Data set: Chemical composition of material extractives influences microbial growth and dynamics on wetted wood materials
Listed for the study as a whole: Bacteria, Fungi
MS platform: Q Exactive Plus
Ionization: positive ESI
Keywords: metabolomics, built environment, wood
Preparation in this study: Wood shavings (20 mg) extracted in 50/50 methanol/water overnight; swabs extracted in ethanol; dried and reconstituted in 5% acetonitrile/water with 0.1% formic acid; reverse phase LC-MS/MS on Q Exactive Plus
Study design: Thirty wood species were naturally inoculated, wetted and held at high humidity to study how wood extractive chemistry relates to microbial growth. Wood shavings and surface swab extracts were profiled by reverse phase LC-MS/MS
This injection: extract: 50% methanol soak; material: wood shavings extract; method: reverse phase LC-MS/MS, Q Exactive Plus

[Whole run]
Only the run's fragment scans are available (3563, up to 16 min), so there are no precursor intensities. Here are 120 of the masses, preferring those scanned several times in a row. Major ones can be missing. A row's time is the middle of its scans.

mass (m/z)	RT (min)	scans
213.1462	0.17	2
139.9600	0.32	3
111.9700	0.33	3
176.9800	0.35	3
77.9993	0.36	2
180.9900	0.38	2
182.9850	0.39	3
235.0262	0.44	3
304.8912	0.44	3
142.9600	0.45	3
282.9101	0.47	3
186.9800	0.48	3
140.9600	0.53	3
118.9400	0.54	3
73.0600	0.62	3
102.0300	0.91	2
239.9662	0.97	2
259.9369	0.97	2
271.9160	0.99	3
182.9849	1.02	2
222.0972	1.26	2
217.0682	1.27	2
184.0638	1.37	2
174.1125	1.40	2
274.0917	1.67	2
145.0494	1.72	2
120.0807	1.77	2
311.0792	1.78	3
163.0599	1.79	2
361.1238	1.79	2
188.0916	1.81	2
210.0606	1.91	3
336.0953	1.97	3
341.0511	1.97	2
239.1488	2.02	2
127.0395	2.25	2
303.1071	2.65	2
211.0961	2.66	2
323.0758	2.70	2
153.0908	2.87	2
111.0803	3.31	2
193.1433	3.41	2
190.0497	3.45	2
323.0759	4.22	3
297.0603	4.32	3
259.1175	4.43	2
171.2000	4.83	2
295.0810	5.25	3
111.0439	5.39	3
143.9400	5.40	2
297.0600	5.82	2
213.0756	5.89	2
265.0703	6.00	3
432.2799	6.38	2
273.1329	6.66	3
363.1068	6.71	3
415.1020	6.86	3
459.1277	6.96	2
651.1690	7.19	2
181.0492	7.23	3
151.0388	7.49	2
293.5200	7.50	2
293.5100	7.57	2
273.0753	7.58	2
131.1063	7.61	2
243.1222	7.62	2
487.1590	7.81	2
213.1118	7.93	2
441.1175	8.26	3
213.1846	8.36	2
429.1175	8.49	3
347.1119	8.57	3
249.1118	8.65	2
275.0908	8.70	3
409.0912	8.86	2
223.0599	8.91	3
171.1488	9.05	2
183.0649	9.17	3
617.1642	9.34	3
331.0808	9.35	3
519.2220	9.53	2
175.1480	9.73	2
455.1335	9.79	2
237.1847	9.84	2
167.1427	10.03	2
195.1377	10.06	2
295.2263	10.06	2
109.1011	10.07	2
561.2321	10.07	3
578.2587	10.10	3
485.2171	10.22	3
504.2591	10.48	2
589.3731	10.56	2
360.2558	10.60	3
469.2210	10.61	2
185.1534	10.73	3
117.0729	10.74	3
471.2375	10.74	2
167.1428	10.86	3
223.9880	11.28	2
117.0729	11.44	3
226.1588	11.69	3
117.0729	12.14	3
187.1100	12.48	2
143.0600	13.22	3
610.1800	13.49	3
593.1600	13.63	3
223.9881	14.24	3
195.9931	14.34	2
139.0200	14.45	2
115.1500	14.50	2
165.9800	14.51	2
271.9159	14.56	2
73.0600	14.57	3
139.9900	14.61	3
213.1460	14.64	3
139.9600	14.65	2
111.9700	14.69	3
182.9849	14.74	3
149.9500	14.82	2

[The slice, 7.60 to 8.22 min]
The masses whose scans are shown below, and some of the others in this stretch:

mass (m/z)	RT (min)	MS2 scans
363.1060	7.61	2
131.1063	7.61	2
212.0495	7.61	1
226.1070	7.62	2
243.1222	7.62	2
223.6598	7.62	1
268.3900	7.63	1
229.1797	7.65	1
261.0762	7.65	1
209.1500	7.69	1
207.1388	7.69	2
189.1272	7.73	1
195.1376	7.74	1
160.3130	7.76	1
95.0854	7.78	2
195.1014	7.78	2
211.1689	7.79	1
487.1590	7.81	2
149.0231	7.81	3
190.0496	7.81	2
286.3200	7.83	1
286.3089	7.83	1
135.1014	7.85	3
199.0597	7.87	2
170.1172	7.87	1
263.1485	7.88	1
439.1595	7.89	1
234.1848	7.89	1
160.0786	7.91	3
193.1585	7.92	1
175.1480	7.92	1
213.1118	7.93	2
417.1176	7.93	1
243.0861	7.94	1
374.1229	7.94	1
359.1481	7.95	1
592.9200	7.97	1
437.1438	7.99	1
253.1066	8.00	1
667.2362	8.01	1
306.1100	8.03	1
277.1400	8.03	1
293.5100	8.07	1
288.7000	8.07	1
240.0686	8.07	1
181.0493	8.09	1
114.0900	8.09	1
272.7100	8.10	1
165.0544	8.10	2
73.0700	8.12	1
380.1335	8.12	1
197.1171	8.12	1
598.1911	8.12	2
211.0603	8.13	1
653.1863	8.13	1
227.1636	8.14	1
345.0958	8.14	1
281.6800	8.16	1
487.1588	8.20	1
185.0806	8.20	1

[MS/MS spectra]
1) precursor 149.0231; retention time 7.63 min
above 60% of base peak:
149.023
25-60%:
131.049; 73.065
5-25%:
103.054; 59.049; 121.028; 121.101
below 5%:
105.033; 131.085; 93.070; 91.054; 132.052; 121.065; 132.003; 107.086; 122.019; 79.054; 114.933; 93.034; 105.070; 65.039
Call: Ion formula probably C8H5O3+. This scan alone may not settle the call.

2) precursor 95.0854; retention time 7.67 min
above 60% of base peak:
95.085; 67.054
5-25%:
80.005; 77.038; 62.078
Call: Composition C7H11+; not identified further. May be an in-source fragment. Confidence 0.99.
Peak assignments:
67.054 = C5H7+ loss of C2H4
95.085 = C7H11+ (precursor)

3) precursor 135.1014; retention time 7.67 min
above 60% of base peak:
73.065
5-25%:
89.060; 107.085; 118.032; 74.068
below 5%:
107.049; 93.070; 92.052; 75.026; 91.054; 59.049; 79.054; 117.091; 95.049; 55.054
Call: Likely 2-(2-Ethoxyethoxy)ethanol, CCOCCOCCO (C6H14O3, [M+H]+). Confidence 0.79. Class: Organooxygen compounds.
Ranked candidates for C6H14O3 [M+H]+:
2-(2-Ethoxyethoxy)ethanol, CCOCCOCCO: 79%
something else: 21%
Peak assignments:
73.065 = C4H9O+ (*CCOCC)
89.060 = C4H9O2+ loss of C2H6O

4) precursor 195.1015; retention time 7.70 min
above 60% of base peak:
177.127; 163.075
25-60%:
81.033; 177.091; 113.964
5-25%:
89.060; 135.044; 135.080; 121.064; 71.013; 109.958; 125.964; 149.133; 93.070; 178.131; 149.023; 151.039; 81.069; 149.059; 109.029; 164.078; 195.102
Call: Composition C11H15O3+; not identified further. Confidence 0.98.
Peak assignments:
71.013 = C3H3O2+
81.033 = C5H5O+
81.069 = C6H9+
93.070 = C7H9+
109.029 = C6H5O2+ loss of C5H10O
121.064 = C8H9O+ loss of C3H6O2
135.044 = C8H7O2+ loss of C3H8O
135.080 = C9H11O+ loss of C2H4O2
149.059 = C9H9O2+ loss of C2H6O
151.039 = C8H7O3+ loss of C3H8
163.075 = C10H11O2+ loss of CH4O
177.091 = C11H13O2+ loss of H2O
195.102 = C11H15O3+ (precursor)

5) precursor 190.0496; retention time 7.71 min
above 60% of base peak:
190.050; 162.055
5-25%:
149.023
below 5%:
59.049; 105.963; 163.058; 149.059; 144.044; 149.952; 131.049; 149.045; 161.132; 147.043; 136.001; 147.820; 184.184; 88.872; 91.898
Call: C10H8NO3+; most likely C10H7NO3 as [M+H]+. No structure assigned. Confidence 0.87.
Ranked candidates for C10H7NO3 [M+H]+:
Kynurenic acid, O=C(O)c1cc(=O)c2ccccc2[nH]1: 44%
something else: 56%
Peak assignments:
149.023 = C8H5O3+ loss of C2H3N
162.055 = C9H8NO2+ loss of CO
190.050 = C10H8NO3+ (precursor)

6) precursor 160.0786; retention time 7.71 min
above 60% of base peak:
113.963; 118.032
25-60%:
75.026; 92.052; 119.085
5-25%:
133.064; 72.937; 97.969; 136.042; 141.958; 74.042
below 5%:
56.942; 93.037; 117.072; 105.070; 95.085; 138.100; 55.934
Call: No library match. Formula: undetermined. Precursor loses C3H6 to 118.032.

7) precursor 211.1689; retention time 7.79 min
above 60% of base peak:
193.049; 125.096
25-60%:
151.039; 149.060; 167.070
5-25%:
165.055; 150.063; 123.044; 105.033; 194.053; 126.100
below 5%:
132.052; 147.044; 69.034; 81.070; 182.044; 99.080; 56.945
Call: Composition C13H23O2+; not identified further. This scan alone may not settle the call. Some main peaks are unassigned, so the spectrum may be mixed.

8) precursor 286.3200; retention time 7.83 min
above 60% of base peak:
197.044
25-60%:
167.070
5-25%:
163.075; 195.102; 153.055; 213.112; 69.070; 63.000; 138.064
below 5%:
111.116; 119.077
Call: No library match. Formula: undetermined. Small ions: 69.070 C5H9+.

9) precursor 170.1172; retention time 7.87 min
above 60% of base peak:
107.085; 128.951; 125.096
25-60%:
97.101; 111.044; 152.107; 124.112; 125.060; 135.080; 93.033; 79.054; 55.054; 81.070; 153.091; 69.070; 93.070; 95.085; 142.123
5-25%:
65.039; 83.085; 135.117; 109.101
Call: Composition C9H16NO2+; not identified further. Confidence 1.00.
Peak assignments:
55.054 = C4H7+
65.039 = C5H5+
69.070 = C5H9+
79.054 = C6H7+ loss of C3H9NO2
81.070 = C6H9+ loss of C3H7NO2
83.085 = C6H11+ loss of C3H5NO2
93.033 = C6H5O+
93.070 = C7H9+ loss of C2H7NO2
95.085 = C7H11+ loss of C2H5NO2
97.101 = C7H13+ loss of C2H3NO2
107.085 = C8H11+ loss of CH5NO2
109.101 = C8H13+ loss of CH3NO2
111.044 = C6H7O2+ loss of C3H9N
125.060 = C7H9O2+ loss of C2H7N
125.096 = C8H13O+ loss of CH3NO
135.080 = C9H11O+ loss of H2O + NH3
152.107 = C9H14NO+ loss of H2O
153.091 = C9H13O2+ loss of NH3

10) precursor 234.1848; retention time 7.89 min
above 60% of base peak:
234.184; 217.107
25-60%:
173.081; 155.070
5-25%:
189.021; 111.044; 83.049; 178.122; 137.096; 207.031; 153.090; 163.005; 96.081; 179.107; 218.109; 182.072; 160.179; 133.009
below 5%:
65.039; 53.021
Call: Composition C15H24NO+; not identified further. Another ion of the same compound would help confirm this. Some main peaks are unassigned, so the spectrum may be mixed.

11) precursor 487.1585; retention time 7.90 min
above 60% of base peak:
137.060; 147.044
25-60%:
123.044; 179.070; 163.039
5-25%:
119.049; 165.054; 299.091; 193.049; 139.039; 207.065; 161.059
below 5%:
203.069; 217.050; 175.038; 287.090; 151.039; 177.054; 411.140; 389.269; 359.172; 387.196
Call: C25H27O10+; most likely C25H26O10 as [M+H]+. No structure assigned. Confidence 0.86. Class: Flavonoids.
Peak assignments:
119.049 = C8H7O+
123.044 = C7H7O2+
137.060 = C8H9O2+
139.039 = C7H7O3+
147.044 = C9H7O2+
161.059 = C10H9O2+
163.039 = C9H7O3+
165.054 = C9H9O3+
179.070 = C10H11O3+
193.049 = C10H9O4+
207.065 = C11H11O4+
299.091 = C17H15O5+

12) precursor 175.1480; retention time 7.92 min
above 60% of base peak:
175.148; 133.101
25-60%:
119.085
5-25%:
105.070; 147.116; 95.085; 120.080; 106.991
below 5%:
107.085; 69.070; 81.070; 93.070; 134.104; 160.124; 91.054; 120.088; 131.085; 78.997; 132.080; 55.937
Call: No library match. Tentative formulas, best first: C13H19+ 0.88. If C13H19+: assigned product ions: 147.116 C11H15+, 133.101 C10H13+, 119.085 C9H11+, 107.085 C8H11+, 105.070 C8H9+, 95.085 C7H11+, 81.070 C6H9+, 69.070 C5H9+. Precursor loses C2H4 to 147.116, C3H6 to 133.101, C4H8 to 119.085.

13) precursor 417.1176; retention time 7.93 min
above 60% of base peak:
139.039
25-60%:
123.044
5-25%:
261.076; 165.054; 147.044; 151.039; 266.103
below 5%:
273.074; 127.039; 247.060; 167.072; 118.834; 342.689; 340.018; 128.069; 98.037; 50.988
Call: Tentatively Oc1cc(O)c(CC(O)C(c2ccc(O)c(O)c2)c2c(O)cc(O)cc2O)c(O)c1 (C21H20O9, [M+H]+). Confidence 0.69.
Ranked candidates for C21H20O9 [M+H]+:
Oc1cc(O)c(CC(O)C(c2ccc(O)c(O)c2)c2c(O)cc(O)cc2O)c(O)c1: 69%
something else: 31%
Peak assignments:
123.044 = C7H7O2+
139.039 = C7H7O3+
147.044 = C9H7O2+
151.039 = C8H7O3+
165.054 = C9H9O3+
261.076 = C14H13O5+
273.074 = C15H13O5+

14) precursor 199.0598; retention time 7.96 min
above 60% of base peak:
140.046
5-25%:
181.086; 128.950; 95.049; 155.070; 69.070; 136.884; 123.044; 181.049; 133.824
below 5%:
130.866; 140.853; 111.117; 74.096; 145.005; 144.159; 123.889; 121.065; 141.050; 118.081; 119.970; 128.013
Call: C9H11O5+; most likely C9H10O5 as [M+H]+. No structure assigned. Confidence 0.94.
Ranked candidates for C9H10O5 [M+H]+:
Syringic acid, COc1cc(C(=O)O)cc(OC)c1O: 16%
3-Hydroxy-4,5-dimethoxybenzoic acid, COc1cc(C(=O)O)cc(O)c1OC: 14%
something else: 70%
Peak assignments:
69.070 = C5H9+
95.049 = C6H7O+
123.044 = C7H7O2+ loss of C2H4O3
140.046 = C7H8O3+•
155.070 = C8H11O3+ loss of CO2
181.049 = C9H9O4+ loss of H2O

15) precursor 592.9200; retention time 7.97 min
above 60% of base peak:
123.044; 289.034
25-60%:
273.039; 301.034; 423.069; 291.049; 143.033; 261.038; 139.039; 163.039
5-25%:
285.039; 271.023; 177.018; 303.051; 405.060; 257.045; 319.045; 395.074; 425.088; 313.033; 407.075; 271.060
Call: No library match. Formula: undetermined. Small ions: 123.044 C7H7O2+.

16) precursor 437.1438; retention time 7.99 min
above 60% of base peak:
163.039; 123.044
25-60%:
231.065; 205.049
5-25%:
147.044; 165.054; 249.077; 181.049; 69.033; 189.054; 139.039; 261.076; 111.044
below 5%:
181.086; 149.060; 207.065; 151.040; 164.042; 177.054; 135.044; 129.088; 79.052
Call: C21H25O10+; most likely C21H24O10 as [M+H]+. No structure assigned. Confidence 0.96. Class: Flavonoids.
Ranked candidates for C21H24O10 [M+H]+:
CC1OC(c2c(O)cc(O)c3c2OC(c2ccc(O)c(O)c2)C(O)C3)C(O)C(O)C1O: 18%
CC1OC(c2c(O)cc3c(c2O)CC(O)C(c2ccc(O)c(O)c2)O3)C(O)C(O)C1O: 10%
something else: 72%
Peak assignments:
69.033 = C4H5O+
111.044 = C6H7O2+
123.044 = C7H7O2+
139.039 = C7H7O3+
147.044 = C9H7O2+
149.060 = C9H9O2+
163.039 = C9H7O3+
165.054 = C9H9O3+
181.049 = C9H9O4+
181.086 = C10H13O3+
189.054 = C11H9O3+
205.049 = C11H9O4+
231.065 = C13H11O4+
249.077 = C13H13O5+
261.076 = C14H13O5+

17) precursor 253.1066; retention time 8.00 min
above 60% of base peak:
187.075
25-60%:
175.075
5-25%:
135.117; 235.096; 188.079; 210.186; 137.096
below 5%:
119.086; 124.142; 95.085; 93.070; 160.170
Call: C13H17O5+; most likely C13H16O5 as [M+H]+. No structure assigned. Confidence 0.93.
Peak assignments:
95.085 = C7H11+
119.086 = C9H11+
135.117 = C10H15+
137.096 = C9H13O+
175.075 = C11H11O2+ loss of C2H6O3
187.075 = C12H11O2+
235.096 = C13H15O4+ loss of H2O

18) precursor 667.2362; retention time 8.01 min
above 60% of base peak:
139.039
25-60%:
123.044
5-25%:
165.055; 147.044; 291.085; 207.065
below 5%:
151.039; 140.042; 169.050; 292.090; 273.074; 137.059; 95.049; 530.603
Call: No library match. Tentative formulas, best first: C35H39O13+ 0.54; C33H40NaO13+ 0.33. The first would be C35H38O13 as [M+H]+. If C35H39O13+: fragments: 291.085 C15H15O6+, 207.065 C11H11O4+, 165.055 C9H9O3+, 151.039 C8H7O3+, 147.044 C9H7O2+, 139.039 C7H7O3+, 123.044 C7H7O2+.

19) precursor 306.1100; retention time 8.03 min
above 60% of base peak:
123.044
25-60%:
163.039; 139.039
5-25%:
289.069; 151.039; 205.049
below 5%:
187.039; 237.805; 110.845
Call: Ion formula probably C17H17NNaO3+. Another ion of the same compound would help confirm this. Confidence 0.84.
Peak assignments:
123.044 = C7H7O2+
139.039 = C7H7O3+
151.039 = C8H7O3+
163.039 = C9H7O3+
187.039 = C11H7O3+

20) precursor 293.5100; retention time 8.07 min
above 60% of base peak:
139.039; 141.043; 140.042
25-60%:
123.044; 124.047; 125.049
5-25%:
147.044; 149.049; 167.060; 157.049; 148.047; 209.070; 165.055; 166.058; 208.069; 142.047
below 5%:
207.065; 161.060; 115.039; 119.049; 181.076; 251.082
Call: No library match. Formula: undetermined.

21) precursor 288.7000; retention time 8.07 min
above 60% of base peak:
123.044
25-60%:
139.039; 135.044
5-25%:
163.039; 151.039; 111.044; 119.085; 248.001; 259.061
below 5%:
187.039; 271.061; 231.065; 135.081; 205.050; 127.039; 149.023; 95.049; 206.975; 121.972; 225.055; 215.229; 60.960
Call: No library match. Formula: undetermined.

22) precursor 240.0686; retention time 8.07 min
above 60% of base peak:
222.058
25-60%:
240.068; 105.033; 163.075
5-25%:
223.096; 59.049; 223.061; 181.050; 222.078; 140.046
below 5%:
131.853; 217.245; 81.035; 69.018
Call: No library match. Tentative formulas, best first: C11H14NO3S+ 0.51. The first would be C11H13NO3S as [M+H]+. If C11H14NO3S+: fragment formulas: 222.058 C11H12NO2S+, 163.075 C10H11O2+, 105.033 C7H5O+, 59.049 C3H7O+. Precursor loses H2O to 222.058.

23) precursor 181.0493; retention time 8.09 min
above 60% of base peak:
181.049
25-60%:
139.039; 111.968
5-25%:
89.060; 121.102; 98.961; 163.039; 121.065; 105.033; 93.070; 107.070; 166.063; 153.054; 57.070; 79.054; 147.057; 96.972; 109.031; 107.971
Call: Composition C9H9O4+; not identified further. May be an in-source fragment. Confidence 0.97.
Peak assignments:
79.054 = C6H7+
93.070 = C7H9+ loss of C2O4
105.033 = C7H5O+ loss of C2H4O3
139.039 = C7H7O3+ loss of C2H2O
153.054 = C8H9O3+ loss of CO
163.039 = C9H7O3+ loss of H2O
181.049 = C9H9O4+ (precursor)

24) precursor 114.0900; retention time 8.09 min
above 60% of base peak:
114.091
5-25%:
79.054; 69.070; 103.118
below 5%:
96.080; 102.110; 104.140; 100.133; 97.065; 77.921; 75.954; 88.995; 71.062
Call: C6H12NO+; most likely C6H11NO as [M+H]+. No structure assigned.

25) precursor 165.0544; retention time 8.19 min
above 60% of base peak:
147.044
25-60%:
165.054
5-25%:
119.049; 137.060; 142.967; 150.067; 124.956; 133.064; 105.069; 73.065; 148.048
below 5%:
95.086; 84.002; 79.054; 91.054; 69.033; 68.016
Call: Composition C9H9O3+; not identified further. Confidence 1.00.
Peak assignments:
119.049 = C8H7O+ loss of CH2O2
137.060 = C8H9O2+ loss of CO
147.044 = C9H7O2+ loss of H2O
165.054 = C9H9O3+ (precursor)

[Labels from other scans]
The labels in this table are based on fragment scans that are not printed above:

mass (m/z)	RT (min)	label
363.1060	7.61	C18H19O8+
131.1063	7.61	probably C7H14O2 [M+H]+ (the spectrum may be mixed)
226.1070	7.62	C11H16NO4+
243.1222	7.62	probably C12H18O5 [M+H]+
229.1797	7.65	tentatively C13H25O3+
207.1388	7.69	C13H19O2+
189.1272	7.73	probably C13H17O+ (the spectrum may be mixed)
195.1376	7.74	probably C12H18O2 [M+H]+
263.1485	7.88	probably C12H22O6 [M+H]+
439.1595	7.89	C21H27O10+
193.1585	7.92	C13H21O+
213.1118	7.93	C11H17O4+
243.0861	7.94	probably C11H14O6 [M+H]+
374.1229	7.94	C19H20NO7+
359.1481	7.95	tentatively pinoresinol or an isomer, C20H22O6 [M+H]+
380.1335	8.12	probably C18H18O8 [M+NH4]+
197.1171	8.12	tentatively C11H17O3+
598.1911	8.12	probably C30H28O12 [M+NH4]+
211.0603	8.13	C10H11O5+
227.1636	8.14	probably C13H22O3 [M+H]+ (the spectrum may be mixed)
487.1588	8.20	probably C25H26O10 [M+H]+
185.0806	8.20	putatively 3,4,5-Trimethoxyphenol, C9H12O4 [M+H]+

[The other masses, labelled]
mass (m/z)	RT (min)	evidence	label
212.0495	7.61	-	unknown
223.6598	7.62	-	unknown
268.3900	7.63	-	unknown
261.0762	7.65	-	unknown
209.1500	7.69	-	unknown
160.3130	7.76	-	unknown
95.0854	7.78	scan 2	C7H11+
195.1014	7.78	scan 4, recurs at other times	C11H15O3+ (perhaps background, or a peak's tail)
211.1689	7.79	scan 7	probably C13H23O2+ (the spectrum may be mixed)
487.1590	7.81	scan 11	probably C25H26O10 [M+H]+
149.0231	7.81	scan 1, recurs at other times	tentatively C8H5O3+ (perhaps background, or a peak's tail)
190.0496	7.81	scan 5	probably C10H7NO3 [M+H]+
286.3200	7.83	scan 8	unknown
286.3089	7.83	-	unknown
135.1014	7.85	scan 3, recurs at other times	likely 2-(2-Ethoxyethoxy)ethanol, C6H14O3 [M+H]+, usually a lab contaminant (perhaps background, or a peak's tail)
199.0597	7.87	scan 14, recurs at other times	probably C9H10O5 [M+H]+ (perhaps background, or a peak's tail)
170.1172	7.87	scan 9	C9H16NO2+
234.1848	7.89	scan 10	probably C15H24NO+ (the spectrum may be mixed)
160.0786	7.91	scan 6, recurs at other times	unknown (perhaps background, or a peak's tail)
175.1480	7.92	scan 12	unknown
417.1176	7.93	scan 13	tentatively Oc1cc(O)c(CC(O)C(c2ccc(O)c(O)c2)c2c(O)cc(O)cc2O)c(O)c1, C21H20O9 [M+H]+
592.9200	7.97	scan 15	unknown
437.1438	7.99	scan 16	probably C21H24O10 [M+H]+
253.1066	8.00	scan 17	probably C13H16O5 [M+H]+
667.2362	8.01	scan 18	unknown
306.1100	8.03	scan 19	tentatively C17H17NNaO3+
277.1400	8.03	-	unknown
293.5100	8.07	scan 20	unknown
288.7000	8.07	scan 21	unknown
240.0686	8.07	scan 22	unknown
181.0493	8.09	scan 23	C9H9O4+
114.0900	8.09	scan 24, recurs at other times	probably C6H11NO [M+H]+ (perhaps background, or a peak's tail)
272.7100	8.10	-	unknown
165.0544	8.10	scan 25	C9H9O3+
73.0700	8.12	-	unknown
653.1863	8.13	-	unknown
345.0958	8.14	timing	probably [M+H-H2O]+ of the molecule that gives 380.1335 (C18H18O8)
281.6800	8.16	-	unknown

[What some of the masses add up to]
- At 8.12 min, 2 masses probably come from one molecule, C18H18O8: 380.1335 [M+NH4]+ and 345.0958 [M+H-H2O]+.